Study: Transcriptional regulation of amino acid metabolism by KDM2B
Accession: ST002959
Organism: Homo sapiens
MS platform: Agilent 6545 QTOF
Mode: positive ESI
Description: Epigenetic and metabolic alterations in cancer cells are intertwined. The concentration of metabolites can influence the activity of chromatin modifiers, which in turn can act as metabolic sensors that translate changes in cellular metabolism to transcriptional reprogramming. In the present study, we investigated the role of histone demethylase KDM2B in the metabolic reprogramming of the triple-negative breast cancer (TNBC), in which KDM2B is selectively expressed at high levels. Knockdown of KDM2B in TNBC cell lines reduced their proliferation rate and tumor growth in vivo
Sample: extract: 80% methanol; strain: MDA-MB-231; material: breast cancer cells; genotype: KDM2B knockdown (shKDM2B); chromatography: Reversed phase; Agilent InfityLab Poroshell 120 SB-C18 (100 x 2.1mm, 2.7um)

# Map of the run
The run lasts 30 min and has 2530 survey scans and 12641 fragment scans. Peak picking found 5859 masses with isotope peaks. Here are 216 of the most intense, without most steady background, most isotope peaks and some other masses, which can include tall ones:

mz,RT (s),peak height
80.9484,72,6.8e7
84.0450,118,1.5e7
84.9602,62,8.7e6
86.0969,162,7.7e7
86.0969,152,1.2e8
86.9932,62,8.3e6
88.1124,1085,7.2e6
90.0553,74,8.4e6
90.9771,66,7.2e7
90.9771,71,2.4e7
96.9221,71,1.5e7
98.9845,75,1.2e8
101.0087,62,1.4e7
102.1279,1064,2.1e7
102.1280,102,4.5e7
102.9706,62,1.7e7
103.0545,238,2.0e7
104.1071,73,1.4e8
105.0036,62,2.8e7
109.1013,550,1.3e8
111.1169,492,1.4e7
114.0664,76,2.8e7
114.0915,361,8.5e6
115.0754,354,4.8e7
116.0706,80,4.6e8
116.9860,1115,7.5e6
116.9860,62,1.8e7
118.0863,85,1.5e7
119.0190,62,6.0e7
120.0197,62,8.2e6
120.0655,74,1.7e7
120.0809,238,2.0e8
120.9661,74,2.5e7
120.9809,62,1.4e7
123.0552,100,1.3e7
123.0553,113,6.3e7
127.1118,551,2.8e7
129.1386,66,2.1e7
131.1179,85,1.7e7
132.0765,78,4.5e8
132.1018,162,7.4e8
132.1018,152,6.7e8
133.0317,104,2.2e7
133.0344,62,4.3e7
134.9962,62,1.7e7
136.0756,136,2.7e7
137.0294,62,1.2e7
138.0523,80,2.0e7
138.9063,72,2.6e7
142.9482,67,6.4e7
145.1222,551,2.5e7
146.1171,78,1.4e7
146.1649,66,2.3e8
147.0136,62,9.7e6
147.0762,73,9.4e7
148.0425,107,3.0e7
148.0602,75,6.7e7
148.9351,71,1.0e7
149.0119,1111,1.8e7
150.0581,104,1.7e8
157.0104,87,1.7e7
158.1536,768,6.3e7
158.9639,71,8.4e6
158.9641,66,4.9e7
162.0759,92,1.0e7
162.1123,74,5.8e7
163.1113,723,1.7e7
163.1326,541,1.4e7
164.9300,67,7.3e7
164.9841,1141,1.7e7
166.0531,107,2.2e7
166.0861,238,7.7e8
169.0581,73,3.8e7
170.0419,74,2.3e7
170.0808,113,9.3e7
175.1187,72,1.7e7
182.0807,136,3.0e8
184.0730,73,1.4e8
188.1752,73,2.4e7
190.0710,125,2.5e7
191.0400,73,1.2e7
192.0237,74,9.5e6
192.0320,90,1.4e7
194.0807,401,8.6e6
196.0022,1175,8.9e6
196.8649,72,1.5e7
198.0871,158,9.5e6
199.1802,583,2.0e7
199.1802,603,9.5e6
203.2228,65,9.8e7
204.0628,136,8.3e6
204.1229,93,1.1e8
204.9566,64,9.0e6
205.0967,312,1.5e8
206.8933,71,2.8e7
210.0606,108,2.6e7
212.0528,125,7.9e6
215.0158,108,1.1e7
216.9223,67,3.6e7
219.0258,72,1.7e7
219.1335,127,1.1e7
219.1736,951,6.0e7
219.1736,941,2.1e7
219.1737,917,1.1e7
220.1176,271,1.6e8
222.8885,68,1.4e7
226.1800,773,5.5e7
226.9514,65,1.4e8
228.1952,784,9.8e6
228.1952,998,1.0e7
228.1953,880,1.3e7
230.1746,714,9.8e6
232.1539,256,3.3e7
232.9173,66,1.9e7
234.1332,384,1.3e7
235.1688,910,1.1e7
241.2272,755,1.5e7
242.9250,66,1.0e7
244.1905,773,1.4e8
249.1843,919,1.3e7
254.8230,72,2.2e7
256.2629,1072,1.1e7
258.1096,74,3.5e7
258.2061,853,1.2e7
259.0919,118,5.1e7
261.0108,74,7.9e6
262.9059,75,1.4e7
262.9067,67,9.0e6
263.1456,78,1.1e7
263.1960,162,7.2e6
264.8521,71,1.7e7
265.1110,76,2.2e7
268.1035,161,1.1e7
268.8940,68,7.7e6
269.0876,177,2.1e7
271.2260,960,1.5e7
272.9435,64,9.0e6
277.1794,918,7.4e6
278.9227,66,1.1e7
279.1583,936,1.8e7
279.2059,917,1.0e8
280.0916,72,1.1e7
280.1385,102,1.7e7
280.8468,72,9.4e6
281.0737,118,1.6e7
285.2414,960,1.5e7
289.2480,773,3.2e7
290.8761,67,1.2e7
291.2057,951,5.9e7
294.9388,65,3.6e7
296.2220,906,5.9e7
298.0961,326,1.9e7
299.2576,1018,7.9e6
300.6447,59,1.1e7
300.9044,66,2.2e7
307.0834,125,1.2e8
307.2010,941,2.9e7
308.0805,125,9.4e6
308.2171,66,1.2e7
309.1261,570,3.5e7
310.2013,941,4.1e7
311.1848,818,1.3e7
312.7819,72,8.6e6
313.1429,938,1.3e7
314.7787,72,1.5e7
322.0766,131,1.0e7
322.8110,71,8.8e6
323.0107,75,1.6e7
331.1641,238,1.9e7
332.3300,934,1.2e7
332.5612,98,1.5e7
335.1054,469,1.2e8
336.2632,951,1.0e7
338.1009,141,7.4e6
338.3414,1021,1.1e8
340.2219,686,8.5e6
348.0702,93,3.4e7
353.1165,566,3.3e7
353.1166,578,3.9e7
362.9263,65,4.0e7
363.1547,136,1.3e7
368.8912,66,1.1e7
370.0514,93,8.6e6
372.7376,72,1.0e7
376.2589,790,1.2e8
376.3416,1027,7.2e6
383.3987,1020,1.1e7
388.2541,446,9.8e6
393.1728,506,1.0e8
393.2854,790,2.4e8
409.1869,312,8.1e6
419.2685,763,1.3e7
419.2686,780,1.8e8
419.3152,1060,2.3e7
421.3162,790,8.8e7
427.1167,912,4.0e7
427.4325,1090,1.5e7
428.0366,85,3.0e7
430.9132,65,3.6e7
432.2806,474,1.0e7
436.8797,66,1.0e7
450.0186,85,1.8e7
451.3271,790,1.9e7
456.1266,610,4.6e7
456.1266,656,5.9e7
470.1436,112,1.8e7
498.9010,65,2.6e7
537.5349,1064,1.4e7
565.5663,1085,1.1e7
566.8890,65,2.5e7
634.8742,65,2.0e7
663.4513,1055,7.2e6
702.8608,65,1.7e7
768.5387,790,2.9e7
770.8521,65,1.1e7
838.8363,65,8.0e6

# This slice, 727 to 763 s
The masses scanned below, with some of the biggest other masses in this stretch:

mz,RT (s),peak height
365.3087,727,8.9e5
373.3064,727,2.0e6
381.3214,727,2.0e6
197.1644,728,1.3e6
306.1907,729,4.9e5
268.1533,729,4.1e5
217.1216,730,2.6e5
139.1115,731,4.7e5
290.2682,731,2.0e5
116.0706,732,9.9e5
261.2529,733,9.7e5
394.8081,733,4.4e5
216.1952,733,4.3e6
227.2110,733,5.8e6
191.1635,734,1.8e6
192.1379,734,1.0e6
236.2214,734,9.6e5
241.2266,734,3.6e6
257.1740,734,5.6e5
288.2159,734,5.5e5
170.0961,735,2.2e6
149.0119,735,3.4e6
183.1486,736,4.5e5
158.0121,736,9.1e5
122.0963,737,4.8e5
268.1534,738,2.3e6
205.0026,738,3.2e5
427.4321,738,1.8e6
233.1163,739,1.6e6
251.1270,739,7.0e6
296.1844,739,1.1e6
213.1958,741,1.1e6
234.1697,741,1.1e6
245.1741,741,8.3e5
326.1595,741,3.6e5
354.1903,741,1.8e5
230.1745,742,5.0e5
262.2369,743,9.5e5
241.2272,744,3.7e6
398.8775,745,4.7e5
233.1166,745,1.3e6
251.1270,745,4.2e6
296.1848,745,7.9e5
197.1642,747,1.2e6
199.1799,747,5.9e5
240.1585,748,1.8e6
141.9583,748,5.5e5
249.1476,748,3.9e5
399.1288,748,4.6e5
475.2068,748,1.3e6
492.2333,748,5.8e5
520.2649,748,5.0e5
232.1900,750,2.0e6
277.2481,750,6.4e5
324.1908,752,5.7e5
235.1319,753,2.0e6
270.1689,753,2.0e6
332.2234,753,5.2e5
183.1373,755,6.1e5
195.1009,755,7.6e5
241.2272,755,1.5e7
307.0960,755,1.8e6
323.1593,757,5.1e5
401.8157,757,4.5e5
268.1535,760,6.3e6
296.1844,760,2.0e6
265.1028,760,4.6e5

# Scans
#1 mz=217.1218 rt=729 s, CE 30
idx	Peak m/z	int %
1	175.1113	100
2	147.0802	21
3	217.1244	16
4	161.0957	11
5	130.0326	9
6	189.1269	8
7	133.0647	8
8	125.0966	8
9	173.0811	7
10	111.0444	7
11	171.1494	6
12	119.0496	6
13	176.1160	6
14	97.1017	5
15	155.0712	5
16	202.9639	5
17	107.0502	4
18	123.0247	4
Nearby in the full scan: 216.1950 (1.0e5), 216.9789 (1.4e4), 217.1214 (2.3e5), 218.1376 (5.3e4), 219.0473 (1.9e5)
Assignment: Best ion formula, uncertain: C14H17O2+. The call may need more than this one scan.

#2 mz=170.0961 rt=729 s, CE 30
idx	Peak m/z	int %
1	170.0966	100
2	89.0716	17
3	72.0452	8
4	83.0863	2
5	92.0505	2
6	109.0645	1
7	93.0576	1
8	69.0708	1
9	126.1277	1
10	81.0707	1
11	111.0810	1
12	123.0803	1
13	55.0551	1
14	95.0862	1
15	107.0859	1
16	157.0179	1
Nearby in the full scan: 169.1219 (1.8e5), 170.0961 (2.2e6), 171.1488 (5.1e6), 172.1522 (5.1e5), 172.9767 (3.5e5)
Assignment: The ion is C12H12N+.

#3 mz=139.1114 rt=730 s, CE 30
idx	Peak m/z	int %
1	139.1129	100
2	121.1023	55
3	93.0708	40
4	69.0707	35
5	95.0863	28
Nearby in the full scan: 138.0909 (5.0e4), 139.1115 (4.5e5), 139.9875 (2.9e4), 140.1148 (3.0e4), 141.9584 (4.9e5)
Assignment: C9H15O+; most likely C9H14O as [M+H]+. No structure assigned.
Ranked candidates:
Isophorone, CC1=CC(=O)CC(C)(C)C1 as [M+H]+ 0.16
-Nonanolactone, CCCCCC1CCC(=O)O1 as [M+H-H2O]+ 0.04
2-(1-methylcyclopropyl)cyclopentan-1-one, CC1(C2CCCC2=O)CC1 as [M+H]+ 0.03
other 0.77
Fragment ions:
139.1129 C9H15O+ (precursor)
121.1023 C9H13+ loss of H2O
95.0863 C7H11+ loss of C2H4O
93.0708 C7H9+ loss of C2H6O
69.0707 C5H9+ loss of C4H6O

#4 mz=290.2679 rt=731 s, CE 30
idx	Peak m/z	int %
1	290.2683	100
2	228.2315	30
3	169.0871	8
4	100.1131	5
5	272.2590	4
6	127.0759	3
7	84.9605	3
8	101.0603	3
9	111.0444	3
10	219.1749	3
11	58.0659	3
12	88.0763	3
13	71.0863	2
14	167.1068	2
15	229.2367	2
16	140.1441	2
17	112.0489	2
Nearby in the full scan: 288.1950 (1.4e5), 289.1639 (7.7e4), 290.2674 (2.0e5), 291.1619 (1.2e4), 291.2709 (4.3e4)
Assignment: C16H36NO3+; most likely C16H35NO3 as [M+H]+. No structure assigned.

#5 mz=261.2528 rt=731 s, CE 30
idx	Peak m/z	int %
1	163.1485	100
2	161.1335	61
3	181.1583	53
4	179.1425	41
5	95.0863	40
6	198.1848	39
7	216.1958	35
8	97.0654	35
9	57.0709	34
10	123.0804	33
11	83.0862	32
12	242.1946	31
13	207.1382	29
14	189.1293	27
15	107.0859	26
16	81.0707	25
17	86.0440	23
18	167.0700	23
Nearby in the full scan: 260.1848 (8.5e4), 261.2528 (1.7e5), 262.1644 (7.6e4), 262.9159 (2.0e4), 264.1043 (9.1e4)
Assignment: Neutral losses: C2H7N to 216.1958. Formula: undetermined. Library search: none.

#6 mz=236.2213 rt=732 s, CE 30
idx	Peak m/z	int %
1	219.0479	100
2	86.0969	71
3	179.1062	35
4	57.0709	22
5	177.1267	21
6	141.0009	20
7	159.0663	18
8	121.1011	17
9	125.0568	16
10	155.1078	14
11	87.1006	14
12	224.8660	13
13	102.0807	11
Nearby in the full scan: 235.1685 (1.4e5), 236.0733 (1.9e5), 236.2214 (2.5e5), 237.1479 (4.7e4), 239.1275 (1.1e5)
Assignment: Formula: undetermined. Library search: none.

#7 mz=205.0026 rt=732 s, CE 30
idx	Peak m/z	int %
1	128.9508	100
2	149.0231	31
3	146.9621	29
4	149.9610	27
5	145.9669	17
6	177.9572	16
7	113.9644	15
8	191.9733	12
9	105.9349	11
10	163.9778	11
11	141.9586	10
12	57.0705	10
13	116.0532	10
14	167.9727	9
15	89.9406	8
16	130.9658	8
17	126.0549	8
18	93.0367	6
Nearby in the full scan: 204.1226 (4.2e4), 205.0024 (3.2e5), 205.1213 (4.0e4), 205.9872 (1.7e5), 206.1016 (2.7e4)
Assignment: Reads as inorganic or metal-containing ion.

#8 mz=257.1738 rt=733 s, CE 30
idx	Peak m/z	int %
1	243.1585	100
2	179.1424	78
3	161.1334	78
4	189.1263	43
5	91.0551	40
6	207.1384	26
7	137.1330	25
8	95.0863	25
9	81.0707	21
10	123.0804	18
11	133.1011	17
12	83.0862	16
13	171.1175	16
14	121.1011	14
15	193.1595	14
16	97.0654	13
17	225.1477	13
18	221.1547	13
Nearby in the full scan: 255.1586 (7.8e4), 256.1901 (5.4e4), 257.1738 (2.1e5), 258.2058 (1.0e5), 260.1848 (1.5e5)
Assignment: The ion is C14H25O4+.
Fragment ions:
221.1547 C14H21O2+ loss of 2 H2O
207.1384 C13H19O2+
193.1595 C13H21O+ loss of CH2O2 + H2O
171.1175 C13H15+
161.1334 C12H17+
137.1330 C10H17+
133.1011 C10H13+
123.0804 C8H11O+
121.1011 C9H13+
97.0654 C6H9O+
95.0863 C7H11+
91.0551 C7H7+
83.0862 C6H11+
81.0707 C6H9+

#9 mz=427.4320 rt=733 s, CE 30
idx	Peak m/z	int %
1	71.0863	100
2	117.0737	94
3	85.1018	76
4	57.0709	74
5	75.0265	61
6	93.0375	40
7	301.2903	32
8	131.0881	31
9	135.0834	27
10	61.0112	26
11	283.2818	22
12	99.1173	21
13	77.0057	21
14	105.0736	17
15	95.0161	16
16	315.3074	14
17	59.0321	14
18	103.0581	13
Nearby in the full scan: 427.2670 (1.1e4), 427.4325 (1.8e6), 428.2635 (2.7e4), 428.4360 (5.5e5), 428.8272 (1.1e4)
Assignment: Low-mass fragments fit 99.1173 C7H15+, 85.1018 C6H13+, 71.0863 C5H11+. Formula: undetermined. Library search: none.

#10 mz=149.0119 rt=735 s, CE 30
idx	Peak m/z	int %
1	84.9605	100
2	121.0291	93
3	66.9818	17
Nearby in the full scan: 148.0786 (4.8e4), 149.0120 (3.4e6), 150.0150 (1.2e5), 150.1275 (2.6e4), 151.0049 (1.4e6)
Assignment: Reads as inorganic or metal-containing ion. This scan alone may not settle the call.

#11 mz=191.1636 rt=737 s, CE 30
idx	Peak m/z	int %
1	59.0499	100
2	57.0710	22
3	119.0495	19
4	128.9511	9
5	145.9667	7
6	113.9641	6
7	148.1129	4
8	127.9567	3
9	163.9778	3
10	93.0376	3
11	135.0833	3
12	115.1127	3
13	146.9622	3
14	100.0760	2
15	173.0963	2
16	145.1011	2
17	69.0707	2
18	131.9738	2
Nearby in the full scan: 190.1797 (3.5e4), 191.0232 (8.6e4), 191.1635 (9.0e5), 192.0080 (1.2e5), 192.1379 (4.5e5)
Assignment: C10H23O3+; most likely C10H22O3 as [M+H]+. No structure assigned. Class: Organooxygen compounds. This scan alone may not settle the call.
Ranked candidates for C10H22O3 [M+H]+:
1-(1-butoxypropan-2-yloxy)propan-2-ol, CCCCOCC(C)OCC(C)O 0.07
3-(3-butoxypropoxy)propan-1-ol, CCCCOCCCOCCCO (in silico) 0.03
other 0.90
Fragment ions:
59.0499 C3H7O+
57.0710 C4H9+

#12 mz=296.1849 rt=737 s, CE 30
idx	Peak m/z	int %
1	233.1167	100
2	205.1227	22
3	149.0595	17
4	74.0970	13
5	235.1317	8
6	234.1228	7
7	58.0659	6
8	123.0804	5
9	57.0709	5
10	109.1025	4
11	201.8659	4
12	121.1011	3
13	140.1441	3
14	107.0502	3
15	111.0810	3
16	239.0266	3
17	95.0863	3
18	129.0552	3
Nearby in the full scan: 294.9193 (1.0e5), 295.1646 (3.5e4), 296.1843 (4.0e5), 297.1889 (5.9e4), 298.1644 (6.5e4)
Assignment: C16H26NO4+; most likely C16H22O4 as [M+NH4]+. No structure assigned.

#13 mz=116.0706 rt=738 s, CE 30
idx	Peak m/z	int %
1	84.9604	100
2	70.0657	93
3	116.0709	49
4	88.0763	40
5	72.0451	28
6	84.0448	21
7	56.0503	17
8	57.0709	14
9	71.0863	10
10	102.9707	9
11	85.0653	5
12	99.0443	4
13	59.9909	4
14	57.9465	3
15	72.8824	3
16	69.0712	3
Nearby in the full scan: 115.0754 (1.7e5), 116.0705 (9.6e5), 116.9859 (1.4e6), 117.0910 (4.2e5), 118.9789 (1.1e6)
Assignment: C5H10NO2+; most likely C5H9NO2 as [M+H]+. No structure assigned.
Fragment ions:
116.0709 C5H10NO2+ (precursor)
88.0763 C4H10NO+ loss of CO
84.0448 C4H6NO+ loss of CH4O
72.0451 C3H6NO+ loss of C2H4O
70.0657 C4H8N+ loss of CH2O2
57.0709 C4H9+ loss of CHNO2
56.0503 C3H6N+ loss of C2H4O2

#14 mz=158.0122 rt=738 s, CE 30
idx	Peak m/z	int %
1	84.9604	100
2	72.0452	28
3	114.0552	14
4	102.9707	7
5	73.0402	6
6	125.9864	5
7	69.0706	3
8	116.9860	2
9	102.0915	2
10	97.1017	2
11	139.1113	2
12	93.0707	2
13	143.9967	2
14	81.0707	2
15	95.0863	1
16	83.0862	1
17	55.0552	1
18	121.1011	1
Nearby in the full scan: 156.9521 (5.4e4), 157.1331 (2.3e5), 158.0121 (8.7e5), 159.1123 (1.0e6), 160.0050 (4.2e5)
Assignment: Formula: undetermined. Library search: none.

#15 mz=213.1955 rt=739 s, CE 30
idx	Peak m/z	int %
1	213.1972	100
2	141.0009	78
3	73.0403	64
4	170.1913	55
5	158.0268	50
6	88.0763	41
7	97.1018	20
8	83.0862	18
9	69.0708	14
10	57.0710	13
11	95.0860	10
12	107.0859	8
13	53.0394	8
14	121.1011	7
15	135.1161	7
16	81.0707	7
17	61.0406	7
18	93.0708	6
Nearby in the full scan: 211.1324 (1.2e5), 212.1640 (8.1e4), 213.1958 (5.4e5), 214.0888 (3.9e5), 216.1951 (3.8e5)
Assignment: C12H25N2O+; most likely C12H24N2O as [M+H]+. No structure assigned.
Ranked candidates for C12H24N2O [M+H]+:
CCCCCCCCC=CCNC(N)=O (in silico) 0.11
5-nonyl-4,5-dihydro-1,3-oxazol-2-amine, CCCCCCCCCC1CN=C(N)O1 0.03
other 0.86
Fragment ions:
213.1972 C12H25N2O+ (precursor)
170.1913 C11H24N+ loss of HNCO
121.1011 C9H13+
107.0859 C8H11+
97.1018 C7H13+
95.0860 C7H11+
93.0708 C7H9+
88.0763 C4H10NO+
83.0862 C6H11+
81.0707 C6H9+
73.0403 C2H5N2O+
69.0708 C5H9+
57.0710 C4H9+
53.0394 C4H5+

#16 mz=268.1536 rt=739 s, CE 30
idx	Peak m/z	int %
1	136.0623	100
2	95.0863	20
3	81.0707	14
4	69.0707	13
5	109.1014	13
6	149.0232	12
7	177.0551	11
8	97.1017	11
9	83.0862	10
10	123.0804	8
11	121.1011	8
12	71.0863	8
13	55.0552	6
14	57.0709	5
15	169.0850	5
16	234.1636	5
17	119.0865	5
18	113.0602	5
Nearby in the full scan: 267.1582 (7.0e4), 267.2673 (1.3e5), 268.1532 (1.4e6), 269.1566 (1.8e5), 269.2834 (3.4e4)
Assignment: Best ion formula, uncertain: C14H22NO4+. Much of the strong signal is not assigned to this ion.

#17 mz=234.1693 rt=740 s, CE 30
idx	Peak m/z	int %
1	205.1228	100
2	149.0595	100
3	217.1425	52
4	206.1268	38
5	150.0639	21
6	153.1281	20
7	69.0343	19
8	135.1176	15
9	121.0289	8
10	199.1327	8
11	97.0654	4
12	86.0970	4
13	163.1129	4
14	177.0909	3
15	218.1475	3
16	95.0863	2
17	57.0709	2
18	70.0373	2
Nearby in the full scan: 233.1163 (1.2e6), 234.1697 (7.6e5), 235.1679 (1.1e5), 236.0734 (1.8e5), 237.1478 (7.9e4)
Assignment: The ion is C11H24NO4+. Much of the strong signal is not assigned to this ion.

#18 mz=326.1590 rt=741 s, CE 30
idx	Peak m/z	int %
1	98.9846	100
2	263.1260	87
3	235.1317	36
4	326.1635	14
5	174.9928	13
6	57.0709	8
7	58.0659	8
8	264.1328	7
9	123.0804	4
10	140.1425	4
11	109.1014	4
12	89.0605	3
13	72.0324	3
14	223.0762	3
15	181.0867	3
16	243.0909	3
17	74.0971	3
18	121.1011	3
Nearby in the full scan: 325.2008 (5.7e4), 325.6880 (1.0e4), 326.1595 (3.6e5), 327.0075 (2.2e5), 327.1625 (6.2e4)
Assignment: Best ion formula, uncertain: C16H24NO6+. The call may need more than this one scan.

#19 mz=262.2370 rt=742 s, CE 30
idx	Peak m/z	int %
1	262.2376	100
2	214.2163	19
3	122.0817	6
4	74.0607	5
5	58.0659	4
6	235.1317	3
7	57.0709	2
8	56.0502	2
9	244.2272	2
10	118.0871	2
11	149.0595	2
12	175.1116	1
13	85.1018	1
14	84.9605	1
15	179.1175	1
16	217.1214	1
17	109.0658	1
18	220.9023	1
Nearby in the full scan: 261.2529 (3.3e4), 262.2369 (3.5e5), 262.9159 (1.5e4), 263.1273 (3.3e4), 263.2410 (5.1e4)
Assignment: The ion is C14H32NO3+.

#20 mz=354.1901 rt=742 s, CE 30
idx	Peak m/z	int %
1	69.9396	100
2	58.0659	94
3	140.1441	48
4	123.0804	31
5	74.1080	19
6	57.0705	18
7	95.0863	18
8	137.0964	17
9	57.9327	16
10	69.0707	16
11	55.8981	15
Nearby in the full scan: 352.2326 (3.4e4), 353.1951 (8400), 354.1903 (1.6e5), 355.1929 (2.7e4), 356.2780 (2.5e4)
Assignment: Best ion formula, uncertain: C18H28NO6+. This scan alone may not settle the call.
Fragment ions:
140.1441 C9H18N+
137.0964 C9H13O+
123.0804 C8H11O+
95.0863 C7H11+
69.0707 C5H9+
58.0659 C3H8N+
57.0705 C4H9+

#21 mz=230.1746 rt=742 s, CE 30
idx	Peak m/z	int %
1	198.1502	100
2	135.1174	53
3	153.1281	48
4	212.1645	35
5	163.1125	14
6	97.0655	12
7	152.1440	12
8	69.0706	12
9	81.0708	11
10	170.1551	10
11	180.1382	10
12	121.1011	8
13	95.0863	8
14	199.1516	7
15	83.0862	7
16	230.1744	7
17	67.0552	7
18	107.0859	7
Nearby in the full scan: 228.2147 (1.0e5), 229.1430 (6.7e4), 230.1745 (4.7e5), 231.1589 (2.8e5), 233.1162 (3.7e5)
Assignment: The ion is C12H24NO3+.
Fragment ions:
230.1744 C12H24NO3+ (precursor)
212.1645 C12H22NO2+ loss of H2O
198.1502 C11H20NO2+ loss of CH4O
180.1382 C11H18NO+
170.1551 C10H20NO+ loss of C2H4O2
163.1125 C11H15O+
153.1281 C10H17O+ loss of C2H7NO2
152.1440 C10H18N+ loss of C2H6O3
135.1174 C10H15+
121.1011 C9H13+
107.0859 C8H11+
97.0655 C6H9O+
95.0863 C7H11+
83.0862 C6H11+
81.0708 C6H9+
69.0706 C5H9+
67.0552 C5H7+

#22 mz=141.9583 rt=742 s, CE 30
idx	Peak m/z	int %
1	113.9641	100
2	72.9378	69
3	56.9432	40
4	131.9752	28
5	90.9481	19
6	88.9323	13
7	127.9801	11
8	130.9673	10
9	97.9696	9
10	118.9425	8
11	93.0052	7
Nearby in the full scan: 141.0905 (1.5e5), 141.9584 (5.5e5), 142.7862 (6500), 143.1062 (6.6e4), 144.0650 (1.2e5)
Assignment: Reads as inorganic or metal-containing ion.

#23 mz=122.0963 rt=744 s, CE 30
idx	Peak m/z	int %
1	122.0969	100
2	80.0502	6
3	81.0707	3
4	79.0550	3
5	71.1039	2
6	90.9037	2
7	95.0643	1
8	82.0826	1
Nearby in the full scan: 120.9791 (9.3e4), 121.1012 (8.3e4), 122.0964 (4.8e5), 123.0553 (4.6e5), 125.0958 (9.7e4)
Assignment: The ion is C8H12N+.
Fragment ions:
122.0969 C8H12N+ (precursor)
81.0707 C6H9+ loss of C2H3N
80.0502 C5H6N+ loss of C3H6
79.0550 C6H7+ loss of C2H5N

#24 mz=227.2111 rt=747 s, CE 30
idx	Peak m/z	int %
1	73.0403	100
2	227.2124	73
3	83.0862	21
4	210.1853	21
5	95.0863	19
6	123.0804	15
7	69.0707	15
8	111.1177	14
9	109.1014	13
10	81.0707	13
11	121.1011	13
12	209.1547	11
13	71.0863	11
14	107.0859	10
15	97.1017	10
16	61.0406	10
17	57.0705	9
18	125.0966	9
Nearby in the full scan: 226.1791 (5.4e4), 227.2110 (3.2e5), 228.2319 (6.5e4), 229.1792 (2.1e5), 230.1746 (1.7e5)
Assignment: C13H27N2O+; most likely C13H26N2O as [M+H]+. No structure assigned.
Fragment ions:
227.2124 C13H27N2O+ (precursor)
210.1853 C13H24NO+ loss of NH3
125.0966 C8H13O+
123.0804 C8H11O+
121.1011 C9H13+
111.1177 C8H15+
109.1014 C8H13+
107.0859 C8H11+
97.1017 C7H13+
95.0863 C7H11+
83.0862 C6H11+
81.0707 C6H9+
73.0403 C2H5N2O+
71.0863 C5H11+
69.0707 C5H9+
57.0705 C4H9+

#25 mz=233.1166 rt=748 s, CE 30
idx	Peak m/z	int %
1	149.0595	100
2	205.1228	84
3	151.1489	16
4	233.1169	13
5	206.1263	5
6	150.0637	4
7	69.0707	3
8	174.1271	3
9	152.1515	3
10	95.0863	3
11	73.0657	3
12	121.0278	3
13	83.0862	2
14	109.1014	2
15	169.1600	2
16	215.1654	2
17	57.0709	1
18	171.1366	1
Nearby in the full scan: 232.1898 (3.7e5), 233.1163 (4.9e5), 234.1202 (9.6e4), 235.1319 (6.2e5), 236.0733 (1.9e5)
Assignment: The ion is C14H17O3+. Class: Organooxygen compounds.
Fragment ions:
233.1169 C14H17O3+ (precursor)
205.1228 C13H17O2+ loss of CO
149.0595 C9H9O2+ loss of C5H8O

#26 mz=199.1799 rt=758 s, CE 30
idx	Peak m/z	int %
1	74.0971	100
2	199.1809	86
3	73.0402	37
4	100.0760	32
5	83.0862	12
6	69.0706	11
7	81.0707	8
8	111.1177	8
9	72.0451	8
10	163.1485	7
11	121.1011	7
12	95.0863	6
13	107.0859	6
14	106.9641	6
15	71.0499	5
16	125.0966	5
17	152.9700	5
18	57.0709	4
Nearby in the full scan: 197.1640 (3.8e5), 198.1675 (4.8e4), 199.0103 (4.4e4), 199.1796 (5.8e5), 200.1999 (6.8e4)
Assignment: C11H23N2O+; most likely C11H22N2O as [M+H]+. No structure assigned.
Ranked candidates for C11H22N2O [M+H]+:
3-cyclohexyl-1,1-diethylurea, CCN(CC)C(=O)NC1CCCCC1 0.10
other 0.90
Fragment ions:
199.1809 C11H23N2O+ (precursor)
125.0966 C8H13O+ loss of C3H10N2
121.1011 C9H13+
111.1177 C8H15+ loss of C3H8N2O
107.0859 C8H11+
100.0760 C5H10NO+ loss of C6H13N
95.0863 C7H11+
83.0862 C6H11+
81.0707 C6H9+
74.0971 C4H12N+
73.0402 C2H5N2O+
72.0451 C3H6NO+
71.0499 C4H7O+
69.0706 C5H9+
57.0709 C4H9+

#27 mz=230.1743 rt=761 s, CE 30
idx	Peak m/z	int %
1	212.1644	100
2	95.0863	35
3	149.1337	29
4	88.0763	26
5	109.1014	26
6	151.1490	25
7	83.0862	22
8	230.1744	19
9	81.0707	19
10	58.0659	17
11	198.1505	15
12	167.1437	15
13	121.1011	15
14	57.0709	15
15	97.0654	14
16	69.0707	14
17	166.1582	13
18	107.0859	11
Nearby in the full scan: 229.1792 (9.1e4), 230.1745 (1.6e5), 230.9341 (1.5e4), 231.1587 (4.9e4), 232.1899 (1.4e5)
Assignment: The ion is C12H24NO3+.
Fragment ions:
230.1744 C12H24NO3+ (precursor)
212.1644 C12H22NO2+ loss of H2O
198.1505 C11H20NO2+ loss of CH4O
167.1437 C11H19O+ loss of CH5NO2
151.1490 C11H19+ loss of CH5NO3
149.1337 C11H17+
121.1011 C9H13+
109.1014 C8H13+
107.0859 C8H11+
97.0654 C6H9O+
95.0863 C7H11+
83.0862 C6H11+
81.0707 C6H9+
69.0707 C5H9+
57.0709 C4H9+

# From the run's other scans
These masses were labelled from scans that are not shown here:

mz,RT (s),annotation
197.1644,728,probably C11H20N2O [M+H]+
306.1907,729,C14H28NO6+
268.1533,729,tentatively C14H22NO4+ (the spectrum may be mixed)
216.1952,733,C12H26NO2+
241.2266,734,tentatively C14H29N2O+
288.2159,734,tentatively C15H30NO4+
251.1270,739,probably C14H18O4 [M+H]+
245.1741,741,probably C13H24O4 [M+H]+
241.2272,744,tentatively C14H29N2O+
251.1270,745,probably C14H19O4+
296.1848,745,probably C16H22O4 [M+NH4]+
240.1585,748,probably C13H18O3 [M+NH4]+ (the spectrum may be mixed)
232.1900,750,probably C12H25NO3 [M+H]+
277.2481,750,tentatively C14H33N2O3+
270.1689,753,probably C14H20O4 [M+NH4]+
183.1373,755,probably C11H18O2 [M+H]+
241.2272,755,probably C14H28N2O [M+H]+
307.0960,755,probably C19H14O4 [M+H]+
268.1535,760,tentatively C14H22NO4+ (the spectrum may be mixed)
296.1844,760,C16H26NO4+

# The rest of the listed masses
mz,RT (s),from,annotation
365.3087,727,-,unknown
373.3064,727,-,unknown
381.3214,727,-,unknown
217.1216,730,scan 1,tentatively C14H17O2+
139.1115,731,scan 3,probably C9H14O [M+H]+
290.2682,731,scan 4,probably C16H35NO3 [M+H]+
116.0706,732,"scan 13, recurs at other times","probably C5H9NO2 [M+H]+ (perhaps background, or a peak's tail)"
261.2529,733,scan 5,unknown
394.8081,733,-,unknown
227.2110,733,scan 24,probably C13H26N2O [M+H]+
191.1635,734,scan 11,probably C10H22O3 [M+H]+
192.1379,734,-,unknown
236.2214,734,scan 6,unknown
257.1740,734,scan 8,C14H25O4+
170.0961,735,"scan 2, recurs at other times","probably C12H12N+ (perhaps background, or a peak's tail)"
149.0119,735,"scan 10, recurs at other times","probably an inorganic or metal-containing ion (perhaps background, or a peak's tail)"
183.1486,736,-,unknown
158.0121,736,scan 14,unknown
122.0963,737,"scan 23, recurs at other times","C8H12N+ (perhaps background, or a peak's tail)"
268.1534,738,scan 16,tentatively C14H22NO4+ (the spectrum may be mixed)
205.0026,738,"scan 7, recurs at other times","probably an inorganic or metal-containing ion (perhaps background, or a peak's tail)"
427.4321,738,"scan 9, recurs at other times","unknown (perhaps background, or a peak's tail)"
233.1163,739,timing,probably [M+H-H2O]+ of the molecule that gives 251.1270 (C14H18O4)
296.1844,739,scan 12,probably C16H22O4 [M+NH4]+
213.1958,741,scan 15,probably C12H24N2O [M+H]+
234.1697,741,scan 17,probably C11H24NO4+ (the spectrum may be mixed)
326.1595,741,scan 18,tentatively C16H24NO6+
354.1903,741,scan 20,tentatively C18H28NO6+
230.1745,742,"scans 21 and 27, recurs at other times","C12H24NO3+ (perhaps background, or a peak's tail)"
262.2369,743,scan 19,probably C14H32NO3+
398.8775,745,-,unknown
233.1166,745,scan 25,C14H17O3+
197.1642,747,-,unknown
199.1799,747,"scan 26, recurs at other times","probably C11H22N2O [M+H]+ (perhaps background, or a peak's tail)"
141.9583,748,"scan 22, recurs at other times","probably an inorganic or metal-containing ion (perhaps background, or a peak's tail)"
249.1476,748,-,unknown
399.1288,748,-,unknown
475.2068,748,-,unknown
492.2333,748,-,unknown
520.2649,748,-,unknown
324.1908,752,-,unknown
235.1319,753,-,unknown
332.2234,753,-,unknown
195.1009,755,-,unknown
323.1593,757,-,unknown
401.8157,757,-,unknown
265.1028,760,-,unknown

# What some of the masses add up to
- At 739 s, 2 masses probably come from one molecule, C14H18O4: 251.1270 [M+H]+ and 233.1163 [M+H-H2O]+.